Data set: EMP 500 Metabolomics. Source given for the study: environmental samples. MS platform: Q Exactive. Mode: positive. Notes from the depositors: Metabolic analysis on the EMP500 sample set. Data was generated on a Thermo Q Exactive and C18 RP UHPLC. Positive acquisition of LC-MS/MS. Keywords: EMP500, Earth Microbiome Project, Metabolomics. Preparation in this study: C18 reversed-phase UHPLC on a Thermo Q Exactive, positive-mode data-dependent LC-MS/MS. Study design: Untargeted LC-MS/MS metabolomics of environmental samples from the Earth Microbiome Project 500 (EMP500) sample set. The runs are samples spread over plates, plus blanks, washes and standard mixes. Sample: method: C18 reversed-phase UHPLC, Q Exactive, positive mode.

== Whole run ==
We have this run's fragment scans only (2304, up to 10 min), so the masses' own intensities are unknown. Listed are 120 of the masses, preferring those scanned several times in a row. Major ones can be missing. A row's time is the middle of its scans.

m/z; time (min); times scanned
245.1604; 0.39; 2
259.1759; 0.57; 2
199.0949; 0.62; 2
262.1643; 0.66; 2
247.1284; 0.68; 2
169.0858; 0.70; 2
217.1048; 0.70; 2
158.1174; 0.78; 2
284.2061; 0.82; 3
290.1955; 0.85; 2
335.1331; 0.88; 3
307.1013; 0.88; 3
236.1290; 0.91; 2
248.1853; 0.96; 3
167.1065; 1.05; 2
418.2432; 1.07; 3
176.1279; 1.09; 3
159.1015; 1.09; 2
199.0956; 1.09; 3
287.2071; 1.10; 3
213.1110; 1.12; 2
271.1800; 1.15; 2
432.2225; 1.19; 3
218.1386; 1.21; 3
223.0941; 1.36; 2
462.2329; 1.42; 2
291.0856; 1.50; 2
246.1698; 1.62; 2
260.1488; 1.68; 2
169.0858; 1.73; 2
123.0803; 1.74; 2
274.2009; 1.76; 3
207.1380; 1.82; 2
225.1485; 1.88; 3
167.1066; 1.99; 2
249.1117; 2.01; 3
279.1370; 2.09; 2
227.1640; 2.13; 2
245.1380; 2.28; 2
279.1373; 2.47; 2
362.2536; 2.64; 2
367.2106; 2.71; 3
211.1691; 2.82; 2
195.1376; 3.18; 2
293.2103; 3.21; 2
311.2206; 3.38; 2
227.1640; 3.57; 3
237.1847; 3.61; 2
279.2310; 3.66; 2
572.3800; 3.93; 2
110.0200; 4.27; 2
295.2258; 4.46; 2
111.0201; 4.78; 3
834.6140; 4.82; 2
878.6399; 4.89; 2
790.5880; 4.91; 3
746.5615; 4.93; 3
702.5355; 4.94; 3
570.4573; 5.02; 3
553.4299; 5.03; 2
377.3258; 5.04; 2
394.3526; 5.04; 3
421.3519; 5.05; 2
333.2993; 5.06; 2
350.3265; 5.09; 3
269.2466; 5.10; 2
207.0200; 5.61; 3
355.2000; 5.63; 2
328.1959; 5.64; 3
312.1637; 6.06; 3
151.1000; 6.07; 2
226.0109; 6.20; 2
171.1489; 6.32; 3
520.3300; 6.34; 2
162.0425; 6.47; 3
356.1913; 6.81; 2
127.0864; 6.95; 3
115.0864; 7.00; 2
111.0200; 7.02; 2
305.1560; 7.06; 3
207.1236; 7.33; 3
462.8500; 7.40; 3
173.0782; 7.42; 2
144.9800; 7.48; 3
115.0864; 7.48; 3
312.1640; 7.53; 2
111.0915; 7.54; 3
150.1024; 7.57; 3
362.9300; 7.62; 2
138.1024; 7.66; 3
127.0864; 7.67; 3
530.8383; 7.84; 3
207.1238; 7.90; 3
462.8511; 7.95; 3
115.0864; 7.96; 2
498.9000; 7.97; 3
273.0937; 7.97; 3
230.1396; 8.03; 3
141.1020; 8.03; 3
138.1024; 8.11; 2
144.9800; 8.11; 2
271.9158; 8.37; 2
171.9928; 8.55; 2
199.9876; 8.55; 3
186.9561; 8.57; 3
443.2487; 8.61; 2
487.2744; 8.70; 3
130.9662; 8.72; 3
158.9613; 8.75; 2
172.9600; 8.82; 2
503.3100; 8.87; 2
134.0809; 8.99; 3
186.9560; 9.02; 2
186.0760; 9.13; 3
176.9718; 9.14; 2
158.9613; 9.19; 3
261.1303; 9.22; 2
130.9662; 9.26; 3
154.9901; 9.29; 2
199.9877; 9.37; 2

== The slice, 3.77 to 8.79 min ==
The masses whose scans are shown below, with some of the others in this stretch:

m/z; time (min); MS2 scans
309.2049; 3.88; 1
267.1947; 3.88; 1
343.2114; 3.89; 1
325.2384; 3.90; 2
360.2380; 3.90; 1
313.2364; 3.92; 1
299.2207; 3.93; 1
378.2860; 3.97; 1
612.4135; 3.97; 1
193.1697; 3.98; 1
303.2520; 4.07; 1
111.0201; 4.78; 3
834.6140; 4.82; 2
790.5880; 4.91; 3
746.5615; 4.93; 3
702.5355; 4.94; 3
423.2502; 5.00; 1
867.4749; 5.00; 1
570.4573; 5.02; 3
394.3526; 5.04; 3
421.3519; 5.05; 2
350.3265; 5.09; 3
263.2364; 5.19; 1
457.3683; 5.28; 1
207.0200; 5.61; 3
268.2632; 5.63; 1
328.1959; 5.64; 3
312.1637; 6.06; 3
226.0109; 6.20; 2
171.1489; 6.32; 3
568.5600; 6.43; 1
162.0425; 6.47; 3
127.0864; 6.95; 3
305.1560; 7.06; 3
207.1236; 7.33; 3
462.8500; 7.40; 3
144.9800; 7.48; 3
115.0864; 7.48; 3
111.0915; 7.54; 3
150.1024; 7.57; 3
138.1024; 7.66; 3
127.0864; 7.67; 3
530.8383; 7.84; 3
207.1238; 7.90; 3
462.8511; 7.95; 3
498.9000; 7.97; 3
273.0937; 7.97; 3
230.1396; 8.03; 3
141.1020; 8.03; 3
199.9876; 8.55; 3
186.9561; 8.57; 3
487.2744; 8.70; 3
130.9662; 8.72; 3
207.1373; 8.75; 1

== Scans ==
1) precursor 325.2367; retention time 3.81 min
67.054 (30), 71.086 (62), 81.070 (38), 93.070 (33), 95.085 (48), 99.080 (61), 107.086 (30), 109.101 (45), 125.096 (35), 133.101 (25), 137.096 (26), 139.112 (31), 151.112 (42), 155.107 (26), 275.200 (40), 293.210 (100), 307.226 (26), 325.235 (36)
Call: The ion is C19H33O4+.
Peak assignments: m/z 325.235 C19H33O4+ precursor; m/z 307.226 C19H31O3+ (loss of H2O); m/z 293.210 C18H29O3+ (loss of CH4O); m/z 275.200 C18H27O2+; m/z 155.107 C9H15O2+; m/z 151.112 C10H15O+; m/z 139.112 C9H15O+; m/z 137.096 C9H13O+; m/z 133.101 C10H13+; m/z 125.096 C8H13O+; m/z 109.101 C8H13+; m/z 107.086 C8H11+; m/z 99.080 C6H11O+; m/z 95.085 C7H11+; m/z 93.070 C7H9+; m/z 81.070 C6H9+; m/z 71.086 C5H11+; m/z 67.054 C5H7+

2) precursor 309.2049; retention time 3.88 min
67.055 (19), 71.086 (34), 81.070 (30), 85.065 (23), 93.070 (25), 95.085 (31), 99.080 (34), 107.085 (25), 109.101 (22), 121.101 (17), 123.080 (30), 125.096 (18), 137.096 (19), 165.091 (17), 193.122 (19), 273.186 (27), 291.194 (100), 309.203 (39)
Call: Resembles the [M+H-2H2O]+ spectrum of FA 18:2;O3 (m/z 293.2111); the precursor differs by +O. That gives C18H29O4+. The link is tentative.
Peak assignments: m/z 309.203 C18H29O4+ precursor; m/z 291.194 C18H27O3+ (loss of H2O); m/z 165.091 C10H13O2+; m/z 137.096 C9H13O+; m/z 125.096 C8H13O+; m/z 123.080 C8H11O+; m/z 121.101 C9H13+; m/z 109.101 C8H13+; m/z 107.085 C8H11+; m/z 99.080 C6H11O+; m/z 95.085 C7H11+; m/z 93.070 C7H9+; m/z 85.065 C5H9O+; m/z 81.070 C6H9+; m/z 67.055 C5H7+

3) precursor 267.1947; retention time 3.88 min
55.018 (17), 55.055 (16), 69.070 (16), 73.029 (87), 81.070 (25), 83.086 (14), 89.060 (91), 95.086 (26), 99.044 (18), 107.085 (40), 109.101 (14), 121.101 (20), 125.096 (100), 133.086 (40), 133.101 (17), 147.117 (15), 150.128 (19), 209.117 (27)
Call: The ion is C16H27O3+.
Peak assignments: m/z 209.117 C12H17O3+ (loss of C4H10); m/z 147.117 C11H15+; m/z 133.101 C10H13+; m/z 125.096 C8H13O+; m/z 121.101 C9H13+; m/z 109.101 C8H13+; m/z 107.085 C8H11+; m/z 99.044 C5H7O2+; m/z 95.086 C7H11+; m/z 83.086 C6H11+; m/z 81.070 C6H9+; m/z 73.029 C3H5O2+; m/z 69.070 C5H9+; m/z 55.055 C4H7+; m/z 55.018 C3H3O+

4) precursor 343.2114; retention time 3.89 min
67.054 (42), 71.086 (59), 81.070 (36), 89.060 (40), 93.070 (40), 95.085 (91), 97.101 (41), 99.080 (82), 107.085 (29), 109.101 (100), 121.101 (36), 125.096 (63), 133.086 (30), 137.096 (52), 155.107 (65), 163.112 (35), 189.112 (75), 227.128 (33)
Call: The ion is C18H31O6+.
Peak assignments: m/z 227.128 C12H19O4+; m/z 189.112 C9H17O4+; m/z 163.112 C11H15O+; m/z 155.107 C9H15O2+; m/z 137.096 C9H13O+; m/z 133.086 C6H13O3+; m/z 125.096 C8H13O+; m/z 121.101 C9H13+; m/z 109.101 C8H13+; m/z 107.085 C8H11+; m/z 99.080 C6H11O+; m/z 97.101 C7H13+; m/z 95.085 C7H11+; m/z 93.070 C7H9+; m/z 89.060 C4H9O2+; m/z 81.070 C6H9+; m/z 71.086 C5H11+; m/z 67.054 C5H7+

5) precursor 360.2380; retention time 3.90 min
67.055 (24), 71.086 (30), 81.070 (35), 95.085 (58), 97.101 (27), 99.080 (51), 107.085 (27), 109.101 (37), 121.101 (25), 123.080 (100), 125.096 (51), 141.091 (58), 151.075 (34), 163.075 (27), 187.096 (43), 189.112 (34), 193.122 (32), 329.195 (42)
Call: The ion is C18H34NO6+.
Peak assignments: m/z 329.195 C17H29O6+ (loss of CH5N); m/z 193.122 C12H17O2+; m/z 189.112 C9H17O4+; m/z 187.096 C9H15O4+; m/z 163.075 C10H11O2+; m/z 151.075 C9H11O2+; m/z 141.091 C8H13O2+; m/z 125.096 C8H13O+; m/z 123.080 C8H11O+; m/z 121.101 C9H13+; m/z 109.101 C8H13+; m/z 107.085 C8H11+; m/z 99.080 C6H11O+; m/z 97.101 C7H13+; m/z 95.085 C7H11+; m/z 81.070 C6H9+; m/z 71.086 C5H11+; m/z 67.055 C5H7+

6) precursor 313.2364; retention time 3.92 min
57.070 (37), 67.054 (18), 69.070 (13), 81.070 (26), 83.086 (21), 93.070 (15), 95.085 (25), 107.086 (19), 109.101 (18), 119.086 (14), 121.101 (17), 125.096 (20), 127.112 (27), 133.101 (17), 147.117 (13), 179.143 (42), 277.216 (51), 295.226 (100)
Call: The ion is C18H33O4+.
Peak assignments: m/z 295.226 C18H31O3+ (loss of H2O); m/z 277.216 C18H29O2+ (loss of 2 H2O); m/z 179.143 C12H19O+; m/z 147.117 C11H15+; m/z 133.101 C10H13+; m/z 127.112 C8H15O+; m/z 125.096 C8H13O+; m/z 121.101 C9H13+; m/z 119.086 C9H11+; m/z 109.101 C8H13+; m/z 107.086 C8H11+; m/z 95.085 C7H11+; m/z 93.070 C7H9+; m/z 83.086 C6H11+; m/z 81.070 C6H9+; m/z 69.070 C5H9+; m/z 67.054 C5H7+; m/z 57.070 C4H9+

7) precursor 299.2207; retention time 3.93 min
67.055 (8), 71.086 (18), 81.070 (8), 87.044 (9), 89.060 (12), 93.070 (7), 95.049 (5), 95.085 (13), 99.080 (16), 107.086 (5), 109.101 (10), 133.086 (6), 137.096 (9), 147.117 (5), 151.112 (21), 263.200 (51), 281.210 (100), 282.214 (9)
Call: Likely formula C17H30O4 ([M+H]+, ion C17H31O4+).
Peak assignments: m/z 281.210 C17H29O3+ (loss of H2O); m/z 263.200 C17H27O2+ (loss of 2 H2O); m/z 151.112 C10H15O+; m/z 147.117 C11H15+; m/z 137.096 C9H13O+; m/z 109.101 C8H13+; m/z 107.086 C8H11+; m/z 99.080 C6H11O+; m/z 95.085 C7H11+; m/z 95.049 C6H7O+; m/z 93.070 C7H9+; m/z 87.044 C4H7O2+; m/z 81.070 C6H9+; m/z 71.086 C5H11+; m/z 67.055 C5H7+

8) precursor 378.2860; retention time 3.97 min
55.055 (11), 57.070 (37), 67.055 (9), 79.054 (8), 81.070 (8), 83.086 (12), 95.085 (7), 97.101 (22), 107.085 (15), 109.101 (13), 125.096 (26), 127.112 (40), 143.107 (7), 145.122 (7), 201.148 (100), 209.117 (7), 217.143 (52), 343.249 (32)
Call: Ion formula probably C19H40NO6+.
Peak assignments: m/z 343.249 C19H35O5+ (loss of H2O + NH3); m/z 217.143 C11H21O4+; m/z 201.148 C11H21O3+; m/z 145.122 C8H17O2+; m/z 143.107 C8H15O2+; m/z 127.112 C8H15O+; m/z 125.096 C8H13O+; m/z 109.101 C8H13+; m/z 107.085 C8H11+; m/z 97.101 C7H13+; m/z 95.085 C7H11+; m/z 83.086 C6H11+; m/z 81.070 C6H9+; m/z 79.054 C6H7+; m/z 67.055 C5H7+; m/z 57.070 C4H9+; m/z 55.055 C4H7+

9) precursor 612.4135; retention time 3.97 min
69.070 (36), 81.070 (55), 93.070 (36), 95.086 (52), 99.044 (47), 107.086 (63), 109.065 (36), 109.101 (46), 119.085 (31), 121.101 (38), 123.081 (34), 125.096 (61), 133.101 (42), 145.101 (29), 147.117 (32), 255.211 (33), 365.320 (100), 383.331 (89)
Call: Ion formula probably C33H58NO9+.
Peak assignments: m/z 383.331 C27H43O+; m/z 255.211 C19H27+; m/z 147.117 C11H15+; m/z 145.101 C11H13+; m/z 133.101 C10H13+; m/z 125.096 C8H13O+; m/z 123.081 C8H11O+; m/z 121.101 C9H13+; m/z 119.085 C9H11+; m/z 109.101 C8H13+; m/z 109.065 C7H9O+; m/z 107.086 C8H11+; m/z 99.044 C5H7O2+; m/z 95.086 C7H11+; m/z 93.070 C7H9+; m/z 81.070 C6H9+; m/z 69.070 C5H9+

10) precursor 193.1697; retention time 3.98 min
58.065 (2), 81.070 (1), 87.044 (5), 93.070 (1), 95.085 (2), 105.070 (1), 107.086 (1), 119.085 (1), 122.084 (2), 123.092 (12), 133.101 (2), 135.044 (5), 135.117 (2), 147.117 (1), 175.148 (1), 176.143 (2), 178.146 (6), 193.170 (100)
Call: Likely formula C12H20N2 ([M+H]+, ion C12H21N2+).
Possible structures for C12H20N2 [M+H]+ (probability): 2-methyl-5-pentylbenzene-1,3-diamine, CCCCCc1cc(N)c(C)c(N)c1 16%; something else 84%
Peak assignments: m/z 193.170 C12H21N2+ precursor; m/z 178.146 C11H18N2+•; m/z 176.143 C12H18N+ (loss of NH3); m/z 147.117 C11H15+ (loss of CH6N2); m/z 135.117 C10H15+ (loss of C2H6N2); m/z 133.101 C10H13+ (loss of C2H8N2); m/z 123.092 C7H11N2+ (loss of C5H10); m/z 122.084 C7H10N2+•; m/z 119.085 C9H11+ (loss of C3H10N2); m/z 107.086 C8H11+ (loss of C4H10N2); m/z 105.070 C8H9+ (loss of C4H12N2); m/z 95.085 C7H11+ (loss of C5H10N2); m/z 93.070 C7H9+; m/z 81.070 C6H9+; m/z 58.065 C3H8N+

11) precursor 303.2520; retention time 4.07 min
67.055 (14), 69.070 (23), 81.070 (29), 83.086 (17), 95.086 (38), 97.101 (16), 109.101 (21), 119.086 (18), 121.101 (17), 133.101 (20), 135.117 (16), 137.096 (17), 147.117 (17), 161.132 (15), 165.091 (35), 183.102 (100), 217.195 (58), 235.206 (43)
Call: Likely formula C17H34O4 ([M+H]+, ion C17H35O4+).
Possible structures for C17H34O4 [M+H]+ (probability): methyl 10,16-dihydroxyhexadecanoate, COC(=O)CCCCCCCCC(O)CCCCCCO 28%; methyl 9,16-dihydroxyhexadecanoate, COC(=O)CCCCCCCC(O)CCCCCCCO 14%; methyl 7,16-dihydroxyhexadecanoate, COC(=O)CCCCCC(O)CCCCCCCCCO 4%; methyl 8,16-dihydroxyhexadecanoate, COC(=O)CCCCCCC(O)CCCCCCCCO 3%; something else 51%
Peak assignments: m/z 235.206 C16H27O+; m/z 217.195 C16H25+; m/z 161.132 C12H17+; m/z 147.117 C11H15+; m/z 137.096 C9H13O+; m/z 135.117 C10H15+; m/z 133.101 C10H13+; m/z 121.101 C9H13+; m/z 119.086 C9H11+; m/z 109.101 C8H13+; m/z 97.101 C7H13+; m/z 95.086 C7H11+; m/z 83.086 C6H11+; m/z 81.070 C6H9+; m/z 69.070 C5H9+; m/z 67.055 C5H7+

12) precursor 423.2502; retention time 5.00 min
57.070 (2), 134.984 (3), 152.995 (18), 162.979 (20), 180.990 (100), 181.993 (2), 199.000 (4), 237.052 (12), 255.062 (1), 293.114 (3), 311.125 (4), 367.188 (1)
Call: [M+H]+ of C20H39O7P; best candidate, uncertain: dibutyl 2-dibutoxyphosphorylbutanedioate, CCCCOC(=O)CC(C(=O)OCCCC)P(=O)(OCCCC)OCCCC. Class: Organic phosphonic acids and derivatives.
Possible structures for C20H39O7P [M+H]+ (probability): dibutyl 2-dibutoxyphosphorylbutanedioate, CCCCOC(=O)CC(C(=O)OCCCC)P(=O)(OCCCC)OCCCC 63%; something else 37%
Peak assignments: m/z 237.052 C8H14O6P+; m/z 180.990 C4H6O6P+; m/z 162.979 C4H4O5P+; m/z 152.995 C3H6O5P+

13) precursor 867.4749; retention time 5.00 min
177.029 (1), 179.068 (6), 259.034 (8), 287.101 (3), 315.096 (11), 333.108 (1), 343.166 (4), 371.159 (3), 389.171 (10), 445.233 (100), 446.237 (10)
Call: Elutes with scan 12, and together they fit one molecule, C20H39O7P, as [M+H]+ there and [2M+Na]+ here. So this ion is probably C40H78NaO14P2+.
Peak assignments: m/z 315.096 C12H21NaO6P+; m/z 259.034 C8H13NaO6P+; m/z 179.068 C8H12NaO3+

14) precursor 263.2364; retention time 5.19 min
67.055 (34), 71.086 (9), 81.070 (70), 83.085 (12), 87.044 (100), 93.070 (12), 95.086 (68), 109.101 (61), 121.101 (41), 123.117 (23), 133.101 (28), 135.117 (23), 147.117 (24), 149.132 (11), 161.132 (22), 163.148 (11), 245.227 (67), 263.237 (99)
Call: The ion is C18H31O+. Class: Fatty Acyls.
Peak assignments: m/z 263.237 C18H31O+ precursor; m/z 245.227 C18H29+ (loss of H2O); m/z 163.148 C12H19+; m/z 161.132 C12H17+; m/z 149.132 C11H17+; m/z 147.117 C11H15+; m/z 135.117 C10H15+; m/z 133.101 C10H13+; m/z 123.117 C9H15+; m/z 121.101 C9H13+; m/z 109.101 C8H13+; m/z 95.086 C7H11+; m/z 93.070 C7H9+; m/z 83.085 C6H11+; m/z 81.070 C6H9+; m/z 71.086 C5H11+; m/z 67.055 C5H7+

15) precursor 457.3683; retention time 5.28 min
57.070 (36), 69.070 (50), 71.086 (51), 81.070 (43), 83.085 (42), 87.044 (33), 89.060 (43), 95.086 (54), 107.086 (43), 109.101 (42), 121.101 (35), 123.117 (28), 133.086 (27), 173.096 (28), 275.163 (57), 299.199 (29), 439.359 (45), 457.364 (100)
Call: Precursor loses H2O to 439.359. Small ions: 133.086 C6H13O3+, 123.117 C9H15+, 121.101 C9H13+, 109.101 C8H13+, 107.086 C8H11+, 95.086 C7H11+, 89.060 C4H9O2+, 87.044 C4H7O2+, 83.085 C6H11+, 81.070 C6H9+, 71.086 C5H11+, 69.070 C5H9+, 57.070 C4H9+. Possible markers: 133.086 (polyethylene glycol unit), 89.060 (polyethylene glycol unit).

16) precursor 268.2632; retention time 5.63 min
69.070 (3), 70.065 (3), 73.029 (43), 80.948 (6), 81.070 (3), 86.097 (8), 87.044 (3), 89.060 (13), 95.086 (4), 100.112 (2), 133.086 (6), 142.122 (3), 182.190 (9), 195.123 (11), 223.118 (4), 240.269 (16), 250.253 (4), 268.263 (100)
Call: Ion formula probably C17H34NO+.

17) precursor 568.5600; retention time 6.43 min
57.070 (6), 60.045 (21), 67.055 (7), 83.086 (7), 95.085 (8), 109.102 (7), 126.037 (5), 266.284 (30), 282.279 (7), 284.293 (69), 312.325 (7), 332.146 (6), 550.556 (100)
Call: Small ions: 109.102 C8H13+, 95.085 C7H11+, 83.086 C6H11+, 67.055 C5H7+, 60.045 C2H6NO+, 57.070 C4H9+.

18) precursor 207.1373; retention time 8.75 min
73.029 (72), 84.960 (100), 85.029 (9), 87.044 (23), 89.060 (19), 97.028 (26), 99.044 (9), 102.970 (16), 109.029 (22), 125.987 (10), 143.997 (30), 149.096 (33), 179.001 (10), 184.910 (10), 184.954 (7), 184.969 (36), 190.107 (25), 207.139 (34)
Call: Likely formula C13H18O2 ([M+H]+, ion C13H19O2+).

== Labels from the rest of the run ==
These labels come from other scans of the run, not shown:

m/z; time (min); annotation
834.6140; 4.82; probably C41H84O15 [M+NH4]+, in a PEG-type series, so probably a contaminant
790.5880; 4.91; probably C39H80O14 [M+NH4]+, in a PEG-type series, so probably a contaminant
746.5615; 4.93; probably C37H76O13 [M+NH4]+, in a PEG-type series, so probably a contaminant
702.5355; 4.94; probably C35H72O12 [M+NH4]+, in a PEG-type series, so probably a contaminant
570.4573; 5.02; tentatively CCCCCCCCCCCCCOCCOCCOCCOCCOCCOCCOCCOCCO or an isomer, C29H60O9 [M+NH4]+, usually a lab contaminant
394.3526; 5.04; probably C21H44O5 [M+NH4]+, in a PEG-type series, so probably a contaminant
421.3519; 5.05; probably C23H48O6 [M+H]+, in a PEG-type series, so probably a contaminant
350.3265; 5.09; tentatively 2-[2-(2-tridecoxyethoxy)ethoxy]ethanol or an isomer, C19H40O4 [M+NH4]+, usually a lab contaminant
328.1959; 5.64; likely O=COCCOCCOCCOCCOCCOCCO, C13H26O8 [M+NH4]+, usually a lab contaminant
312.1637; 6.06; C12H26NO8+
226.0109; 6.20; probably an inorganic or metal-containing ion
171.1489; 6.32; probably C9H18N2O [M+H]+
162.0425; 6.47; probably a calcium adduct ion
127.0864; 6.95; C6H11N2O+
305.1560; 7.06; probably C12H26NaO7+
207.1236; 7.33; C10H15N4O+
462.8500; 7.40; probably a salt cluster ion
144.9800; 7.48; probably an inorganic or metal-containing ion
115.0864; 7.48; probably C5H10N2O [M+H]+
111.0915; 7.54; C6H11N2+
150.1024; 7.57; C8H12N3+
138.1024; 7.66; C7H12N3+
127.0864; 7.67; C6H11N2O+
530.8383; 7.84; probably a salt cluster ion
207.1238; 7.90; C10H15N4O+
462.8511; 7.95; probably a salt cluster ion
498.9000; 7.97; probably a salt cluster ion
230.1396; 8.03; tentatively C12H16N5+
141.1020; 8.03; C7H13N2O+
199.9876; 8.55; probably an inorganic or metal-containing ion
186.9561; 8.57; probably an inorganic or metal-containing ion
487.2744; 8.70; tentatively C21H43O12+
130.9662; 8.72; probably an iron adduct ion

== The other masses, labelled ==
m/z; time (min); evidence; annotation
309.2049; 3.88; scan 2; C18H29O4+
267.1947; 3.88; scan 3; C16H27O3+
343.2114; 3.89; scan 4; C18H31O6+
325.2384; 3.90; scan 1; C19H33O4+
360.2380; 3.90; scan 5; C18H34NO6+
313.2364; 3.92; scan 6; C18H33O4+
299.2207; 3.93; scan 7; probably C17H30O4 [M+H]+
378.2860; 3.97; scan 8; tentatively C19H40NO6+
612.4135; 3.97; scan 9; tentatively C33H58NO9+
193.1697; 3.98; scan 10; probably C12H20N2 [M+H]+
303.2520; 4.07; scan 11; probably C17H34O4 [M+H]+
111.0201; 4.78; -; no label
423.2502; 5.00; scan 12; tentatively dibutyl 2-dibutoxyphosphorylbutanedioate, C20H39O7P [M+H]+, usually a lab contaminant
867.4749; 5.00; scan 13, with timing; probably [2M+Na]+ of the molecule that gives 423.2502 (tentatively dibutyl 2-dibutoxyphosphorylbutanedioate), usually a lab contaminant
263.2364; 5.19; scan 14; C18H31O+
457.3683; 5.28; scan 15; no label
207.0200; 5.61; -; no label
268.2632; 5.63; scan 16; tentatively C17H34NO+
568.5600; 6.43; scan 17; no label
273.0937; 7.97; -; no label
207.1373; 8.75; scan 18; probably C13H18O2 [M+H]+

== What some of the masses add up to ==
- At 5.00 min, 2 masses probably come from one molecule, tentatively dibutyl 2-dibutoxyphosphorylbutanedioate (C20H39O7P), usually a lab contaminant: 423.2502 [M+H]+ and 867.4749 [2M+Na]+.